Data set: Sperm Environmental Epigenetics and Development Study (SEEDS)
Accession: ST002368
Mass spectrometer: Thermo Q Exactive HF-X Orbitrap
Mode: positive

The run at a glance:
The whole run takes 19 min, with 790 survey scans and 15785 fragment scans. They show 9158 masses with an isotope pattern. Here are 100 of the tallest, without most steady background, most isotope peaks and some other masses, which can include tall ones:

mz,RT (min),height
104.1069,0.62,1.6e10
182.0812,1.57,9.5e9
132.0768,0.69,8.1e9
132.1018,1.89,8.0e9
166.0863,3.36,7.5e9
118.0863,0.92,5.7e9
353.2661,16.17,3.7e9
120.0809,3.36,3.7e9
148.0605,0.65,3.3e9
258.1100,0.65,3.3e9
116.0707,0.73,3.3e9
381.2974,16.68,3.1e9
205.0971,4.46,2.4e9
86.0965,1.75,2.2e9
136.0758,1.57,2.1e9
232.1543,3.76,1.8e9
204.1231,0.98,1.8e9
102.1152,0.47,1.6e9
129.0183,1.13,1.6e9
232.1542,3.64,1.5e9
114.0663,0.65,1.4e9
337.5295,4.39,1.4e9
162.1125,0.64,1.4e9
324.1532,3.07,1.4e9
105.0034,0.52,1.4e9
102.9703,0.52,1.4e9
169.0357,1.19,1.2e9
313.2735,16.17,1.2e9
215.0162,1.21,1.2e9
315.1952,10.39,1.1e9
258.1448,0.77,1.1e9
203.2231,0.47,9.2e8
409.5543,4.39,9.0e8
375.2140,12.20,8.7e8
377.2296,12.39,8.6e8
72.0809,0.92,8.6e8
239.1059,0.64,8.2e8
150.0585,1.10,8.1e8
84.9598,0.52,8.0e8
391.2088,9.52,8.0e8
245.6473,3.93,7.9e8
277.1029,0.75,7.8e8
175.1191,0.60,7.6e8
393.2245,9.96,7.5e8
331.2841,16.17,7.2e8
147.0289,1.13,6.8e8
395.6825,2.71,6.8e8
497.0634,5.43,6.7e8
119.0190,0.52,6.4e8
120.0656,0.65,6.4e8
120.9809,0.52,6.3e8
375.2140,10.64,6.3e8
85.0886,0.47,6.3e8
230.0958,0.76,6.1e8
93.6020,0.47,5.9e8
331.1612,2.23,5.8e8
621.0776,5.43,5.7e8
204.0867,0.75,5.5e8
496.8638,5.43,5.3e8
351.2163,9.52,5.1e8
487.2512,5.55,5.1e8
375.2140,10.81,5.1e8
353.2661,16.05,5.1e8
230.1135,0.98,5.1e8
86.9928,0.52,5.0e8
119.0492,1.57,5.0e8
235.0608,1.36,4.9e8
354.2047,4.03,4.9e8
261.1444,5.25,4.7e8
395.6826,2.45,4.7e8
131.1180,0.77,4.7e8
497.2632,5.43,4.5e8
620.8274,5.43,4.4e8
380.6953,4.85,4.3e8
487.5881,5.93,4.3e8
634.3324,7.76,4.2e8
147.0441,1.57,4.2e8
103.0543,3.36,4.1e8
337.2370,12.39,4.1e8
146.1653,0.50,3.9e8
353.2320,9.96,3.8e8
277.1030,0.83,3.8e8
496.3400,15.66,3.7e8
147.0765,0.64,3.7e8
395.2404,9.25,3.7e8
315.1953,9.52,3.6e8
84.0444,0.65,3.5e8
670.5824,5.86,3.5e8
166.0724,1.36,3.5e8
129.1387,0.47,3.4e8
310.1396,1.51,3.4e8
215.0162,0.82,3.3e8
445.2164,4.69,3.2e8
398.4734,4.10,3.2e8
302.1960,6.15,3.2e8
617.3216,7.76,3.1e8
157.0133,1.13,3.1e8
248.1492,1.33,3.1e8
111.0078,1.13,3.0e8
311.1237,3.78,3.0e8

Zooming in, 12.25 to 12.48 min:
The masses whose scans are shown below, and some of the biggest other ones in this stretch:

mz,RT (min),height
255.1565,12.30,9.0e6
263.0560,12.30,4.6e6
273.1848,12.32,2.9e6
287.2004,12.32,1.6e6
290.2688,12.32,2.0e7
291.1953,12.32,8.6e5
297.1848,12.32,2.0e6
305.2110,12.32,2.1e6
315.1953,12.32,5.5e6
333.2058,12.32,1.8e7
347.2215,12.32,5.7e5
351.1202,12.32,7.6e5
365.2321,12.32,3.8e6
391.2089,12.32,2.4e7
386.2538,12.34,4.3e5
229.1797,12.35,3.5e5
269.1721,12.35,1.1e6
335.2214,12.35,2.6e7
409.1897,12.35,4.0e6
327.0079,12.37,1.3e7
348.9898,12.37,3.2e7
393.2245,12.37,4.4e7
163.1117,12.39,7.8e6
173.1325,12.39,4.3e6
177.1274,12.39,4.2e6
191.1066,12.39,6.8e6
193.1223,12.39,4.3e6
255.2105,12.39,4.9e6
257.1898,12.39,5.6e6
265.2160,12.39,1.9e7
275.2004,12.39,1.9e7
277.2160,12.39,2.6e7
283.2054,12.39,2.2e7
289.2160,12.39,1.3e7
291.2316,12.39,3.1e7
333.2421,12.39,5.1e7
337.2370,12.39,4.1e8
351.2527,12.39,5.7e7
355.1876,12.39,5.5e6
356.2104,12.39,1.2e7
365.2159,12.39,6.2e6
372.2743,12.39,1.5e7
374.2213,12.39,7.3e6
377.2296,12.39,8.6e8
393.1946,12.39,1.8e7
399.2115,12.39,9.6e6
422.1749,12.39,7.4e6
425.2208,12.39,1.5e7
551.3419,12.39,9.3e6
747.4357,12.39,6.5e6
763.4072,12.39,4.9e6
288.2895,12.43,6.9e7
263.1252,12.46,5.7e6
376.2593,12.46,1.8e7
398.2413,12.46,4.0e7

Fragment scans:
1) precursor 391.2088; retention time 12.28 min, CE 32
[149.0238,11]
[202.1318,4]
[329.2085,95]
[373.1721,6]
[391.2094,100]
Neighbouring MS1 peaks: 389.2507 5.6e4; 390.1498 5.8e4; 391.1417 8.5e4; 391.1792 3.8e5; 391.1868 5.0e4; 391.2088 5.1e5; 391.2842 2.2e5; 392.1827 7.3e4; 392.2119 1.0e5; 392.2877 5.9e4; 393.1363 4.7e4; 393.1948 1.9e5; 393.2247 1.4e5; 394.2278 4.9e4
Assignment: Ion C20H32NaO6+, likely [M+Na]+ of C20H32O6; structure open. Estimated probability 0.77. The spectrum may be mixed.
Peak formulas, by exact mass: 149.0238 C8H5O3+; 329.2085 C19H30NaO3+ (loss of CH2O3); 391.2094 C20H32NaO6+ (precursor)

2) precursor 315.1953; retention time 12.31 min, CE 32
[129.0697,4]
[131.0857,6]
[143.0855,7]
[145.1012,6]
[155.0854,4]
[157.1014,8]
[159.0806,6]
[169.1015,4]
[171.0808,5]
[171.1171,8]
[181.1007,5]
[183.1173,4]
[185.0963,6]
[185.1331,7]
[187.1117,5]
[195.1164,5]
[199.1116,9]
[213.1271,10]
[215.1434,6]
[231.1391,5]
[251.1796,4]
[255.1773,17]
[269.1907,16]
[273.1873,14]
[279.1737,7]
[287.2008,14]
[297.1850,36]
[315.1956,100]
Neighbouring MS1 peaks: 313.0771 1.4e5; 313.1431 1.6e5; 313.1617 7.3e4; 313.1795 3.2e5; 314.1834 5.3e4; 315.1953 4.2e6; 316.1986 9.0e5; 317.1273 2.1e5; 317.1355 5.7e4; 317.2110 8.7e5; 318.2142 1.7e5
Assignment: Composition C20H27O3+; not identified further. Estimated probability 0.99.
Peak formulas, by exact mass: 129.0697 C10H9+; 131.0857 C10H11+; 143.0855 C11H11+; 145.1012 C11H13+; 155.0854 C12H11+; 157.1014 C12H13+; 159.0806 C11H11O+; 169.1015 C13H13+; 171.0808 C12H11O+; 171.1171 C13H15+; 181.1007 C14H13+; 183.1173 C14H15+; 185.0963 C13H13O+; 185.1331 C14H17+; 187.1117 C13H15O+; 195.1164 C15H15+; 199.1116 C14H15O+; 213.1271 C15H17O+; 215.1434 C15H19O+; 231.1391 C15H19O2+ (loss of C5H8O); 251.1796 C19H23+ (loss of CH2O2 + H2O); 269.1907 C19H25O+ (loss of CH2O2); 279.1737 C20H23O+ (loss of 2 H2O); 287.2008 C19H27O2+ (loss of CO); 297.1850 C20H25O2+ (loss of H2O); 315.1956 C20H27O3+ (precursor)

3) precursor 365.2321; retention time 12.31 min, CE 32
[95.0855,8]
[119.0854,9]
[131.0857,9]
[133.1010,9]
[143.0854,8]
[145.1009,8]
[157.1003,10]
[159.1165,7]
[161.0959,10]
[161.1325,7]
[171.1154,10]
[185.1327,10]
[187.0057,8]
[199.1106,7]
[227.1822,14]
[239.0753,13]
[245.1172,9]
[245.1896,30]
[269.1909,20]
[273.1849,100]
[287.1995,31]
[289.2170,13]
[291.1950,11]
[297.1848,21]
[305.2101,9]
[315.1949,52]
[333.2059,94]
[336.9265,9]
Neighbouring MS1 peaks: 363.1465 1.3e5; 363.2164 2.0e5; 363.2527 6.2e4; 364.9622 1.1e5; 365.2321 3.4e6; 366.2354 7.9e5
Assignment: Ion C21H33O5+, likely [M+H]+ of C21H32O5; structure open. Estimated probability 0.81.
Peak formulas, by exact mass: 95.0855 C7H11+; 119.0854 C9H11+; 131.0857 C10H11+; 133.1010 C10H13+; 143.0854 C11H11+; 145.1009 C11H13+; 159.1165 C12H15+; 161.0959 C11H13O+; 161.1325 C12H17+; 185.1327 C14H17+; 245.1896 C17H25O+; 269.1909 C19H25O+; 273.1849 C18H25O2+ (loss of C3H8O3); 289.2170 C19H29O2+ (loss of C2H4O3); 291.1950 C18H27O3+ (loss of C3H6O2); 297.1848 C20H25O2+; 315.1949 C20H27O3+; 333.2059 C20H29O4+ (loss of CH4O)

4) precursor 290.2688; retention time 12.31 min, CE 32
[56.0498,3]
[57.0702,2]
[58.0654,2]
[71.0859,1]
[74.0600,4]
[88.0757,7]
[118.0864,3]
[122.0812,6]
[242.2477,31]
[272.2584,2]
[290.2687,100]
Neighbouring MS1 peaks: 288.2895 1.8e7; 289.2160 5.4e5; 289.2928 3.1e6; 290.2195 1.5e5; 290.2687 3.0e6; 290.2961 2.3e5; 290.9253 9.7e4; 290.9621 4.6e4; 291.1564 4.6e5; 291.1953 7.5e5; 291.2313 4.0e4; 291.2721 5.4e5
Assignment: Composition C16H36NO3+; not identified further. Estimated probability 0.99.
Peak formulas, by exact mass: 56.0498 C3H6N+; 57.0702 C4H9+; 58.0654 C3H8N+; 71.0859 C5H11+; 74.0600 C3H8NO+; 88.0757 C4H10NO+; 118.0864 C5H12NO2+; 122.0812 C4H12NO3+; 242.2477 C15H32NO+ (loss of CH4O2); 272.2584 C16H34NO2+ (loss of H2O); 290.2687 C16H36NO3+ (precursor)

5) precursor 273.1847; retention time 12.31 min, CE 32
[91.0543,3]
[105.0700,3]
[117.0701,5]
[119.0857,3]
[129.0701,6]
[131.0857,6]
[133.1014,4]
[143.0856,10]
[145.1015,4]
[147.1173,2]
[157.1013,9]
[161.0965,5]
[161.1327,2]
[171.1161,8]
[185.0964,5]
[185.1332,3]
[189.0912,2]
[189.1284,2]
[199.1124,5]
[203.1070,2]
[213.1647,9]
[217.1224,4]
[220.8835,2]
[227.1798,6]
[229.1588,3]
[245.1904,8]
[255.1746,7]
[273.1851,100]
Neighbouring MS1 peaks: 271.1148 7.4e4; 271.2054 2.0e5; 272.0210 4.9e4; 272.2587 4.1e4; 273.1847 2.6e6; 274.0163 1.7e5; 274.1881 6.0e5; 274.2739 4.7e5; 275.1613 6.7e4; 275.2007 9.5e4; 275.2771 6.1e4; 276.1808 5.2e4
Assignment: Composition C18H25O2+; not identified further. Estimated probability 0.99.
Peak formulas, by exact mass: 91.0543 C7H7+; 105.0700 C8H9+; 117.0701 C9H9+; 119.0857 C9H11+; 129.0701 C10H9+; 131.0857 C10H11+; 133.1014 C10H13+; 143.0856 C11H11+; 145.1015 C11H13+; 147.1173 C11H15+; 157.1013 C12H13+; 161.0965 C11H13O+; 161.1327 C12H17+; 171.1161 C13H15+; 185.0964 C13H13O+ (loss of C5H12O); 185.1332 C14H17+ (loss of C4H8O2); 189.0912 C12H13O2+ (loss of C6H12); 189.1284 C13H17O+ (loss of C5H8O); 199.1124 C14H15O+ (loss of C4H10O); 203.1070 C13H15O2+ (loss of C5H10); 213.1647 C16H21+ (loss of C2H4O2); 217.1224 C14H17O2+ (loss of C4H8); 227.1798 C17H23+ (loss of CH2O2); 229.1588 C16H21O+ (loss of C2H4O); 245.1904 C17H25O+ (loss of CO); 255.1746 C18H23O+ (loss of H2O); 273.1851 C18H25O2+ (precursor)

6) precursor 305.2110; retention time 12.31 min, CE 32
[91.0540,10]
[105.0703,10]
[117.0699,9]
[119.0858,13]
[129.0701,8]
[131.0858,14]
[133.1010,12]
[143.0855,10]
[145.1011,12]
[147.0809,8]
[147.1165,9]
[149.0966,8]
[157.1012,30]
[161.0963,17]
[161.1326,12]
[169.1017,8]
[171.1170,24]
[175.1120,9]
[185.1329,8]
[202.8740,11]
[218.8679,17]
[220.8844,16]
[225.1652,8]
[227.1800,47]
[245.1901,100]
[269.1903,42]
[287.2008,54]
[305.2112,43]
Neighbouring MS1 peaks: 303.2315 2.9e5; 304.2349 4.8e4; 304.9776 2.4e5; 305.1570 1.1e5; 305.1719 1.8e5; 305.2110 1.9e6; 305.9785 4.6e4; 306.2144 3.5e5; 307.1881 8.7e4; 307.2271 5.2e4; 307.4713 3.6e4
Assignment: Composition C19H29O3+; not identified further. Estimated probability 1.00.
Peak formulas, by exact mass: 91.0540 C7H7+; 105.0703 C8H9+; 117.0699 C9H9+; 119.0858 C9H11+; 129.0701 C10H9+; 131.0858 C10H11+; 133.1010 C10H13+; 143.0855 C11H11+; 145.1011 C11H13+; 147.0809 C10H11O+; 147.1165 C11H15+; 149.0966 C10H13O+; 157.1012 C12H13+; 161.0963 C11H13O+; 161.1326 C12H17+; 171.1170 C13H15+; 175.1120 C12H15O+; 185.1329 C14H17+; 227.1800 C17H23+ (loss of C2H6O3); 245.1901 C17H25O+ (loss of C2H4O2); 269.1903 C19H25O+ (loss of 2 H2O); 287.2008 C19H27O2+ (loss of H2O); 305.2112 C19H29O3+ (precursor)

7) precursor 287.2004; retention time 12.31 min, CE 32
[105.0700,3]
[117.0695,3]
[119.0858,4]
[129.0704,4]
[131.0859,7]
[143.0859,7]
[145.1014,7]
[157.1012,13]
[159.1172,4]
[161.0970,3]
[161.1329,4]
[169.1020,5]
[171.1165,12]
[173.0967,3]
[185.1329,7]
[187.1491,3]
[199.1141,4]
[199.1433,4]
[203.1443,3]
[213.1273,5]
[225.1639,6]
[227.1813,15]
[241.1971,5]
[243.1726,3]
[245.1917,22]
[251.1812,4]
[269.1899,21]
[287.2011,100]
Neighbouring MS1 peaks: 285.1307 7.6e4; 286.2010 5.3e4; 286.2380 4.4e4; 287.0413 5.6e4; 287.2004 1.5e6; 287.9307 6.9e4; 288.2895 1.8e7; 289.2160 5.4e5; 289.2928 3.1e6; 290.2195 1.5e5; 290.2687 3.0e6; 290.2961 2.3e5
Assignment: Elutes with scan 6, which has this ion among its fragments, so it may be a piece broken off in the ion source. Going by this scan only: Composition C19H27O2+; not identified further. Estimated probability 1.00.
Peak formulas, by exact mass: 105.0700 C8H9+; 117.0695 C9H9+; 119.0858 C9H11+; 129.0704 C10H9+; 131.0859 C10H11+; 143.0859 C11H11+; 145.1014 C11H13+; 157.1012 C12H13+; 159.1172 C12H15+; 161.0970 C11H13O+; 161.1329 C12H17+; 169.1020 C13H13+; 171.1165 C13H15+; 173.0967 C12H13O+; 185.1329 C14H17+; 187.1491 C14H19+; 213.1273 C15H17O+ (loss of C4H10O); 225.1639 C17H21+ (loss of C2H6O2); 269.1899 C19H25O+ (loss of H2O); 287.2011 C19H27O2+ (precursor)

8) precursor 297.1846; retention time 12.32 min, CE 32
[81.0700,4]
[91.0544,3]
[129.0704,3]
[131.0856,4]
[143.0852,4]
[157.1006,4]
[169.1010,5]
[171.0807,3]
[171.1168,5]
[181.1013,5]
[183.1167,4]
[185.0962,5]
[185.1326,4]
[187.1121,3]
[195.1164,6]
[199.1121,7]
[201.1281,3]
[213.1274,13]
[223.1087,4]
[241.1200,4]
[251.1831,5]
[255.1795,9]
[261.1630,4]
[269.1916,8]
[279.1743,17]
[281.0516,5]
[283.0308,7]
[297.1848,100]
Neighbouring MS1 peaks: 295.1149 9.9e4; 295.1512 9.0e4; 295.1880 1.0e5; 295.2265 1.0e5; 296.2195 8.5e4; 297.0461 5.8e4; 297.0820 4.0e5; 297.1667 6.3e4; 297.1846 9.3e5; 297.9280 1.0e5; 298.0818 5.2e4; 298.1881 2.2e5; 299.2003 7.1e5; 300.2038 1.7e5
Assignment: Comes out with scan 3, which has this ion among its fragments, so it may be a piece formed before the scan. Going by this scan only: Composition C20H25O2+; not identified further. Estimated probability 1.00.
Peak formulas, by exact mass: 81.0700 C6H9+; 91.0544 C7H7+; 129.0704 C10H9+; 131.0856 C10H11+; 143.0852 C11H11+; 157.1006 C12H13+; 169.1010 C13H13+; 171.0807 C12H11O+; 171.1168 C13H15+; 181.1013 C14H13+; 183.1167 C14H15+; 185.0962 C13H13O+; 185.1326 C14H17+; 187.1121 C13H15O+; 195.1164 C15H15+; 199.1121 C14H15O+ (loss of C6H10O); 201.1281 C14H17O+ (loss of C6H8O); 213.1274 C15H17O+ (loss of C5H8O); 279.1743 C20H23O+ (loss of H2O); 297.1848 C20H25O2+ (precursor)

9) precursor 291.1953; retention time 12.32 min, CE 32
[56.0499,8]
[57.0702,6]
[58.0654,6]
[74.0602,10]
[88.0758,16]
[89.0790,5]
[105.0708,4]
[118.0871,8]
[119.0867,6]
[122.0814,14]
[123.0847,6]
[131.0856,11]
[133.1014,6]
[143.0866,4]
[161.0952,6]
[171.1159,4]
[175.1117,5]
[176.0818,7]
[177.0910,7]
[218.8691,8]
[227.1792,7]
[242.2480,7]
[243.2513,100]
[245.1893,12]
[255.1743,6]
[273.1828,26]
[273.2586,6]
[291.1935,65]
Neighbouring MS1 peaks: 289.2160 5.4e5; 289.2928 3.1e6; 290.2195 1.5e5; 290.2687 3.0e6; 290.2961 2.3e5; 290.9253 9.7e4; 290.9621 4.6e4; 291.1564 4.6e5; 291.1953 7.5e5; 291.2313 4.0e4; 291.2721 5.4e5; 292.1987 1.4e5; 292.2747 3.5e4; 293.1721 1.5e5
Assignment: Comes out with scan 3, which has this ion among its fragments, so it may be a piece formed before the scan. From this scan alone: Ion C18H27O3+, likely [M+H]+ of C18H26O3; structure open. The spectrum may be mixed.

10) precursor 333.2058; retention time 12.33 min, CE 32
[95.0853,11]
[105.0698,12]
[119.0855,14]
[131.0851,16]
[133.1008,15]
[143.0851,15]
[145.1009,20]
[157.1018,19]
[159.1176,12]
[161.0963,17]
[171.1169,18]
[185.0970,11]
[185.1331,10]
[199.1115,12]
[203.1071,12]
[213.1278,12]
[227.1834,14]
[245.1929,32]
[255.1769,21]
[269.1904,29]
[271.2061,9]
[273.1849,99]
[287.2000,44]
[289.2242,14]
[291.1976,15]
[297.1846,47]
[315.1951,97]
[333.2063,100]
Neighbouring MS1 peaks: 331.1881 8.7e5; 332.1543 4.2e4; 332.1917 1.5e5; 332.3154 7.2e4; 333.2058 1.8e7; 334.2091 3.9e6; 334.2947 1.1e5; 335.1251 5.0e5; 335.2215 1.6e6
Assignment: Composition C20H29O4+; not identified further. Estimated probability 0.99.
Peak formulas, by exact mass: 95.0853 C7H11+; 105.0698 C8H9+; 119.0855 C9H11+; 131.0851 C10H11+; 133.1008 C10H13+; 143.0851 C11H11+; 145.1009 C11H13+; 157.1018 C12H13+; 159.1176 C12H15+; 161.0963 C11H13O+; 171.1169 C13H15+; 185.0970 C13H13O+; 185.1331 C14H17+; 199.1115 C14H15O+; 203.1071 C13H15O2+; 213.1278 C15H17O+; 269.1904 C19H25O+ (loss of CH2O2 + H2O); 271.2061 C19H27O+ (loss of CH2O3); 273.1849 C18H25O2+ (loss of C2H4O2); 287.2000 C19H27O2+ (loss of CH2O2); 297.1846 C20H25O2+ (loss of 2 H2O); 315.1951 C20H27O3+ (loss of H2O); 333.2063 C20H29O4+ (precursor)

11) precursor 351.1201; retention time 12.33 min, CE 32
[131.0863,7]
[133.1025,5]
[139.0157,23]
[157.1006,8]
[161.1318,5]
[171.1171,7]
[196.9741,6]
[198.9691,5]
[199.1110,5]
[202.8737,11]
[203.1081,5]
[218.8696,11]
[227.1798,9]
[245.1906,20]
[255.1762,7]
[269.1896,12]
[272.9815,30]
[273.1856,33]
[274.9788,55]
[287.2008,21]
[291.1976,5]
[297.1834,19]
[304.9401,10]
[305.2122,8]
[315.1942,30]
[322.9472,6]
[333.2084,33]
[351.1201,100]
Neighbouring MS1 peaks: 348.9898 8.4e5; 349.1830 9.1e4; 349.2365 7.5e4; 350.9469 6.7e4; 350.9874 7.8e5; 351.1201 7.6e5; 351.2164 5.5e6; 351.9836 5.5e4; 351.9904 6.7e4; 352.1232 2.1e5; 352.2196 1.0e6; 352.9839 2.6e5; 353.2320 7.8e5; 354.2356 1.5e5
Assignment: Fragments with one fitting formula: 171.1171 C13H15+. The spectrum may be mixed.

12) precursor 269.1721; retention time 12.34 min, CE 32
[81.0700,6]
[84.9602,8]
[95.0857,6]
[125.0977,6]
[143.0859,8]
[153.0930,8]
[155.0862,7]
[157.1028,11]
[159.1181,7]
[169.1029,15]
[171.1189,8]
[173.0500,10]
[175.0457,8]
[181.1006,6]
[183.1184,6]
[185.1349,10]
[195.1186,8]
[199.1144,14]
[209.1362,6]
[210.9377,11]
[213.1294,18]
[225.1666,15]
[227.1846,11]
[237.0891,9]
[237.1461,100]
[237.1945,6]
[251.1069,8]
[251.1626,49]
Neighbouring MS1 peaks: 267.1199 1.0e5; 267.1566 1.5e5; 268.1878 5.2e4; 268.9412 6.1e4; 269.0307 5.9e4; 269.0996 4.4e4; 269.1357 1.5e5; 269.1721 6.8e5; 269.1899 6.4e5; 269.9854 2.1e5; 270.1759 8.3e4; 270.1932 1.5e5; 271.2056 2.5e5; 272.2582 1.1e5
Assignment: Mass differences fit H2O to 251.1626, CH4O to 237.1461. The spectrum may be mixed.

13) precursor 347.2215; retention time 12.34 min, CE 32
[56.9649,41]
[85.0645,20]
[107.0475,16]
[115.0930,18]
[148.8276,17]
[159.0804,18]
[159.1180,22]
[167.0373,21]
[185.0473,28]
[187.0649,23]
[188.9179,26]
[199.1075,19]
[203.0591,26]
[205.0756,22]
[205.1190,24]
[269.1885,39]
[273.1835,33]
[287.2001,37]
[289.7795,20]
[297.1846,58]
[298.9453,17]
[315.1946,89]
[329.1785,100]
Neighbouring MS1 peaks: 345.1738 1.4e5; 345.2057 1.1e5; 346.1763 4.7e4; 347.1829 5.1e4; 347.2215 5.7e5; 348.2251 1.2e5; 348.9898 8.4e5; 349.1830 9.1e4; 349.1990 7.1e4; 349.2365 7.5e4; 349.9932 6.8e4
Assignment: Ion formula probably C21H31O4+.

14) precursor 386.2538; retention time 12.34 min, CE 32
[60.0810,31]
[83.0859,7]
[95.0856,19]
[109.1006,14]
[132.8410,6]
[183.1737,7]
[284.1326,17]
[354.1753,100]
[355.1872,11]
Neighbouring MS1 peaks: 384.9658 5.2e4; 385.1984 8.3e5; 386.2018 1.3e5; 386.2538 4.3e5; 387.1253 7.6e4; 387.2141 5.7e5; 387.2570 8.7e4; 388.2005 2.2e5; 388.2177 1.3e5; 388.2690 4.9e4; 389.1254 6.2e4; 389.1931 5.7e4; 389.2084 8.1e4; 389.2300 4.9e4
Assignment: Ion formula probably C20H36NO6+.

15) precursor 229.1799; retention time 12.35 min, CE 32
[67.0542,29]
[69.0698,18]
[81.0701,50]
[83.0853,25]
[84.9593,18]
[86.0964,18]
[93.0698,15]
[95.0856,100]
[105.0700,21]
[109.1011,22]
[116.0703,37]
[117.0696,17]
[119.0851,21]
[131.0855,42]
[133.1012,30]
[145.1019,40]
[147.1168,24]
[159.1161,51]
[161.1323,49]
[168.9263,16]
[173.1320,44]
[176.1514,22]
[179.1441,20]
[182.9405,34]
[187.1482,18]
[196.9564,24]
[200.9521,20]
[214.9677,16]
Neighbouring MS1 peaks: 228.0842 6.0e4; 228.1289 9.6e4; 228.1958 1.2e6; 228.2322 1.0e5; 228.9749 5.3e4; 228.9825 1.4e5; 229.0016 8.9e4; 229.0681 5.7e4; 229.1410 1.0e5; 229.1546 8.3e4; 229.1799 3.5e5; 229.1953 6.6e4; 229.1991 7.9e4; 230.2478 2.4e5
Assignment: Fragments with one fitting formula: 109.1011 C8H13+, 95.0856 C7H11+, 83.0853 C6H11+, 81.0701 C6H9+, 69.0698 C5H9+, 67.0542 C5H7+. The spectrum may be mixed.

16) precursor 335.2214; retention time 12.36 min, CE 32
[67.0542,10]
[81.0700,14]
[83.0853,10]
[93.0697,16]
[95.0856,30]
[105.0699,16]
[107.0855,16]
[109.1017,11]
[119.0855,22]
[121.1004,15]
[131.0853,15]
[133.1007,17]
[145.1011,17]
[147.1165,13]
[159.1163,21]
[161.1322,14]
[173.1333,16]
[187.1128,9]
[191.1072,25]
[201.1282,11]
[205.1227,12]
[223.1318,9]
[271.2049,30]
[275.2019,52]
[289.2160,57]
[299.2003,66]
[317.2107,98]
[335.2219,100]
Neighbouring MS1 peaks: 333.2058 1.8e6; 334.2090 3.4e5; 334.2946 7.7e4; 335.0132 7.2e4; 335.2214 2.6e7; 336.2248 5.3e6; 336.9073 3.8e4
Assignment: Composition C20H31O4+; not identified further. Estimated probability 1.00.
Peak formulas, by exact mass: 67.0542 C5H7+; 81.0700 C6H9+; 83.0853 C6H11+; 93.0697 C7H9+; 95.0856 C7H11+; 105.0699 C8H9+; 107.0855 C8H11+; 109.1017 C8H13+; 119.0855 C9H11+; 121.1004 C9H13+; 131.0853 C10H11+; 133.1007 C10H13+; 145.1011 C11H13+; 147.1165 C11H15+; 159.1163 C12H15+; 161.1322 C12H17+; 173.1333 C13H17+; 187.1128 C13H15O+; 191.1072 C12H15O2+; 201.1282 C14H17O+; 205.1227 C13H17O2+; 271.2049 C19H27O+ (loss of CH2O2 + H2O); 289.2160 C19H29O2+ (loss of CH2O2); 299.2003 C20H27O2+ (loss of 2 H2O); 317.2107 C20H29O3+ (loss of H2O); 335.2219 C20H31O4+ (precursor)

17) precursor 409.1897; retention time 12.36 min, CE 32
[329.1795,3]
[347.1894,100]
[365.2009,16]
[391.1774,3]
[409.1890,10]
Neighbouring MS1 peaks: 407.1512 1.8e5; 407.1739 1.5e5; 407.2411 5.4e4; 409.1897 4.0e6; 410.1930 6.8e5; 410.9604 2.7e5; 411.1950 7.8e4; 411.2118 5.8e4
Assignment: Mass differences fit CO2 to 365.2009. Candidate ion formulas, none certain: C18H33O8S+ 0.13.

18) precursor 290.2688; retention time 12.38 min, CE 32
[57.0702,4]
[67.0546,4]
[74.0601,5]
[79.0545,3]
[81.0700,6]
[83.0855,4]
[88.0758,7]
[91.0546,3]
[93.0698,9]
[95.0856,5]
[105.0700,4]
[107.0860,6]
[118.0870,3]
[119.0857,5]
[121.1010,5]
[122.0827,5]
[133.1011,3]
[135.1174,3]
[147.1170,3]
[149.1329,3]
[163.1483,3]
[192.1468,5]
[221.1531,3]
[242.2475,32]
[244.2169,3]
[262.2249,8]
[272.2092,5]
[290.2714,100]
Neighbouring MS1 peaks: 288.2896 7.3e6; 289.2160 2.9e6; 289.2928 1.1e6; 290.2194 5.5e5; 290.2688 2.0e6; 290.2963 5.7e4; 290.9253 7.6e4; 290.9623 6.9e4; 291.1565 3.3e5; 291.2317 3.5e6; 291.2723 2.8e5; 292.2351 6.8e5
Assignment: Candidate ion formulas, none certain: C16H36NO3+ 0.74. Under C16H36NO3+: fragment formulas: 242.2475 C15H32NO+, 149.1329 C11H17+, 147.1170 C11H15+, 135.1174 C10H15+, 133.1011 C10H13+, 121.1010 C9H13+, 119.0857 C9H11+, 118.0870 C5H12NO2+, 107.0860 C8H11+, 105.0700 C8H9+, 95.0856 C7H11+, 93.0698 C7H9+, 91.0546 C7H7+, 88.0758 C4H10NO+, 83.0855 C6H11+, 81.0700 C6H9+, 79.0545 C6H7+, 74.0601 C3H8NO+, 67.0546 C5H7+, 57.0702 C4H9+.

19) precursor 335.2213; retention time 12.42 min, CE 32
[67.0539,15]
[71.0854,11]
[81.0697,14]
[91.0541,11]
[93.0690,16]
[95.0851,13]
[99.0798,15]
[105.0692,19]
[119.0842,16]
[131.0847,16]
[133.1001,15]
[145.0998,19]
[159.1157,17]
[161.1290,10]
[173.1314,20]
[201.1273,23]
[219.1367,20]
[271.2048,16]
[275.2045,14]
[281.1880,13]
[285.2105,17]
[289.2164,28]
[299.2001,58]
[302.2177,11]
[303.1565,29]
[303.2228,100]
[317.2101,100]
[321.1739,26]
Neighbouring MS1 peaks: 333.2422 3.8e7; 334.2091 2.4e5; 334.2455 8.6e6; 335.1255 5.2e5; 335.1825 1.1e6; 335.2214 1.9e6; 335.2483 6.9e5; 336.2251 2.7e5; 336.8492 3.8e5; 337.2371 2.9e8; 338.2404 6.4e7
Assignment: Composition C20H31O4+; not identified further. The spectrum may be mixed.

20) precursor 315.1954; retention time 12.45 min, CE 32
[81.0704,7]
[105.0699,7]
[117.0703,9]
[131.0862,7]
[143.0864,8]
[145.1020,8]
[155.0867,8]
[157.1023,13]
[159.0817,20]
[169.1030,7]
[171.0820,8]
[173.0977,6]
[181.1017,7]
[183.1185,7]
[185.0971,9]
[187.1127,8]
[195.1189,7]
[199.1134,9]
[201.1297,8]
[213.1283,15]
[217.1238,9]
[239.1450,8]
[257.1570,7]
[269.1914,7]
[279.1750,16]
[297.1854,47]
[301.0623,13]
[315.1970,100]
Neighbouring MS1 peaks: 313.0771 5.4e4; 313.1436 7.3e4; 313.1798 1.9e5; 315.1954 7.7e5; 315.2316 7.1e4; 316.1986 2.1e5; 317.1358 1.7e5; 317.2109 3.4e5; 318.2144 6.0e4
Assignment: Composition C20H27O3+; not identified further. This scan alone may not settle the call. Estimated probability 0.97.
Peak formulas, by exact mass: 81.0704 C6H9+; 105.0699 C8H9+; 117.0703 C9H9+; 131.0862 C10H11+; 143.0864 C11H11+; 145.1020 C11H13+; 181.1017 C14H13+; 185.0971 C13H13O+; 187.1127 C13H15O+; 213.1283 C15H17O+; 279.1750 C20H23O+ (loss of 2 H2O); 297.1854 C20H25O2+ (loss of H2O); 315.1970 C20H27O3+ (precursor)
Ranked candidates for C20H28O4 [M+H-H2O]+: PGB3 (LMFA03010141), CCC=CCC(O)C=CC1=C(CC=CCCCC(=O)O)C(=O)CC1 14%; Delta(12)-prostaglandin J3, CCC=CCC(O)CC=C1C(=O)C=CC1CC=CCCCC(=O)O 6%; something else 80%

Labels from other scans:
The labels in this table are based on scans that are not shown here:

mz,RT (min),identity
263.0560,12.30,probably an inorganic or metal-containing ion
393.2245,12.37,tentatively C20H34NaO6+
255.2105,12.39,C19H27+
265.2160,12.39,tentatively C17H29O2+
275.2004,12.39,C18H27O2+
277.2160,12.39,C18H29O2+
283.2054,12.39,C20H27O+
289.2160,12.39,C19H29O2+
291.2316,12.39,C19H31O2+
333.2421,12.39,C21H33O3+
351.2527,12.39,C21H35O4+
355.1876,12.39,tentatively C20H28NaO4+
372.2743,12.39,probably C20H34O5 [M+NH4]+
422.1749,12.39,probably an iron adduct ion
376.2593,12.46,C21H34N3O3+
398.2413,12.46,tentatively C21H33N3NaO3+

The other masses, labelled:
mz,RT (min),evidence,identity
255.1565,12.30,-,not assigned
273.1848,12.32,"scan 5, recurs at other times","C18H25O2+ (perhaps background, or a peak's tail)"
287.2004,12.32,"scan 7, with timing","C19H27O2+, probably an in-source fragment of the molecule that gives 305.2110 (C19H29O3+)"
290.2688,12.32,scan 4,C16H36NO3+
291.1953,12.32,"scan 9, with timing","C18H27O3+, probably an in-source fragment of the molecule that gives 365.2321 (C21H32O5)"
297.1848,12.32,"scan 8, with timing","C20H25O2+, probably an in-source fragment of the molecule that gives 365.2321 (C21H32O5)"
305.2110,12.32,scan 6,C19H29O3+
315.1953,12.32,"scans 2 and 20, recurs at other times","C20H27O3+ (perhaps background, or a peak's tail)"
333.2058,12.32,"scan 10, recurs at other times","C20H29O4+ (perhaps background, or a peak's tail)"
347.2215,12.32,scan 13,tentatively C21H31O4+
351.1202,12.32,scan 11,not assigned
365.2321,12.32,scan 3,probably C21H32O5 [M+H]+
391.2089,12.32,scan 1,probably C20H32O6 [M+Na]+ (the spectrum may be mixed)
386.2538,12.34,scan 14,tentatively C20H36NO6+
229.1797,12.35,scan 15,not assigned
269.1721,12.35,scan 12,not assigned
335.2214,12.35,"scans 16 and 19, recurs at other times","C20H31O4+ (perhaps background, or a peak's tail)"
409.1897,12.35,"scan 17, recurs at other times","not assigned (perhaps background, or a peak's tail)"
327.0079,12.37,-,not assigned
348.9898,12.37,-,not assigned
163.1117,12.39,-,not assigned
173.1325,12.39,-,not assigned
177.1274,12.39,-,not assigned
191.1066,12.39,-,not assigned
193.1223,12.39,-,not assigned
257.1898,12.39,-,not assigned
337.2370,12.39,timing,probably [M+H-H2O]+ of the molecule that gives 372.2743 (C20H34O5)
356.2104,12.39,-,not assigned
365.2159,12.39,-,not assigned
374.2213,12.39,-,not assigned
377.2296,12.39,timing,probably [M+Na]+ of the molecule that gives 372.2743 (C20H34O5)
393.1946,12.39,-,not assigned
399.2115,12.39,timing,probably [M+2Na-H]+ of the molecule that gives 372.2743 (C20H34O5)
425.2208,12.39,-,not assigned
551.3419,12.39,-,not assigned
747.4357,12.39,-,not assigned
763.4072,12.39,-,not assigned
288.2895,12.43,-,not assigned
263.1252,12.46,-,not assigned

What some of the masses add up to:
- At 12.32 min, 3 masses probably come from one molecule, C21H32O5: 365.2321 [M+H]+, 291.1953 fragment and 297.1848 fragment.
- At 12.39 min, 4 masses probably come from one molecule, C20H34O5: 372.2743 [M+NH4]+, 377.2296 [M+Na]+, 337.2370 [M+H-H2O]+ and 399.2115 [M+2Na-H]+.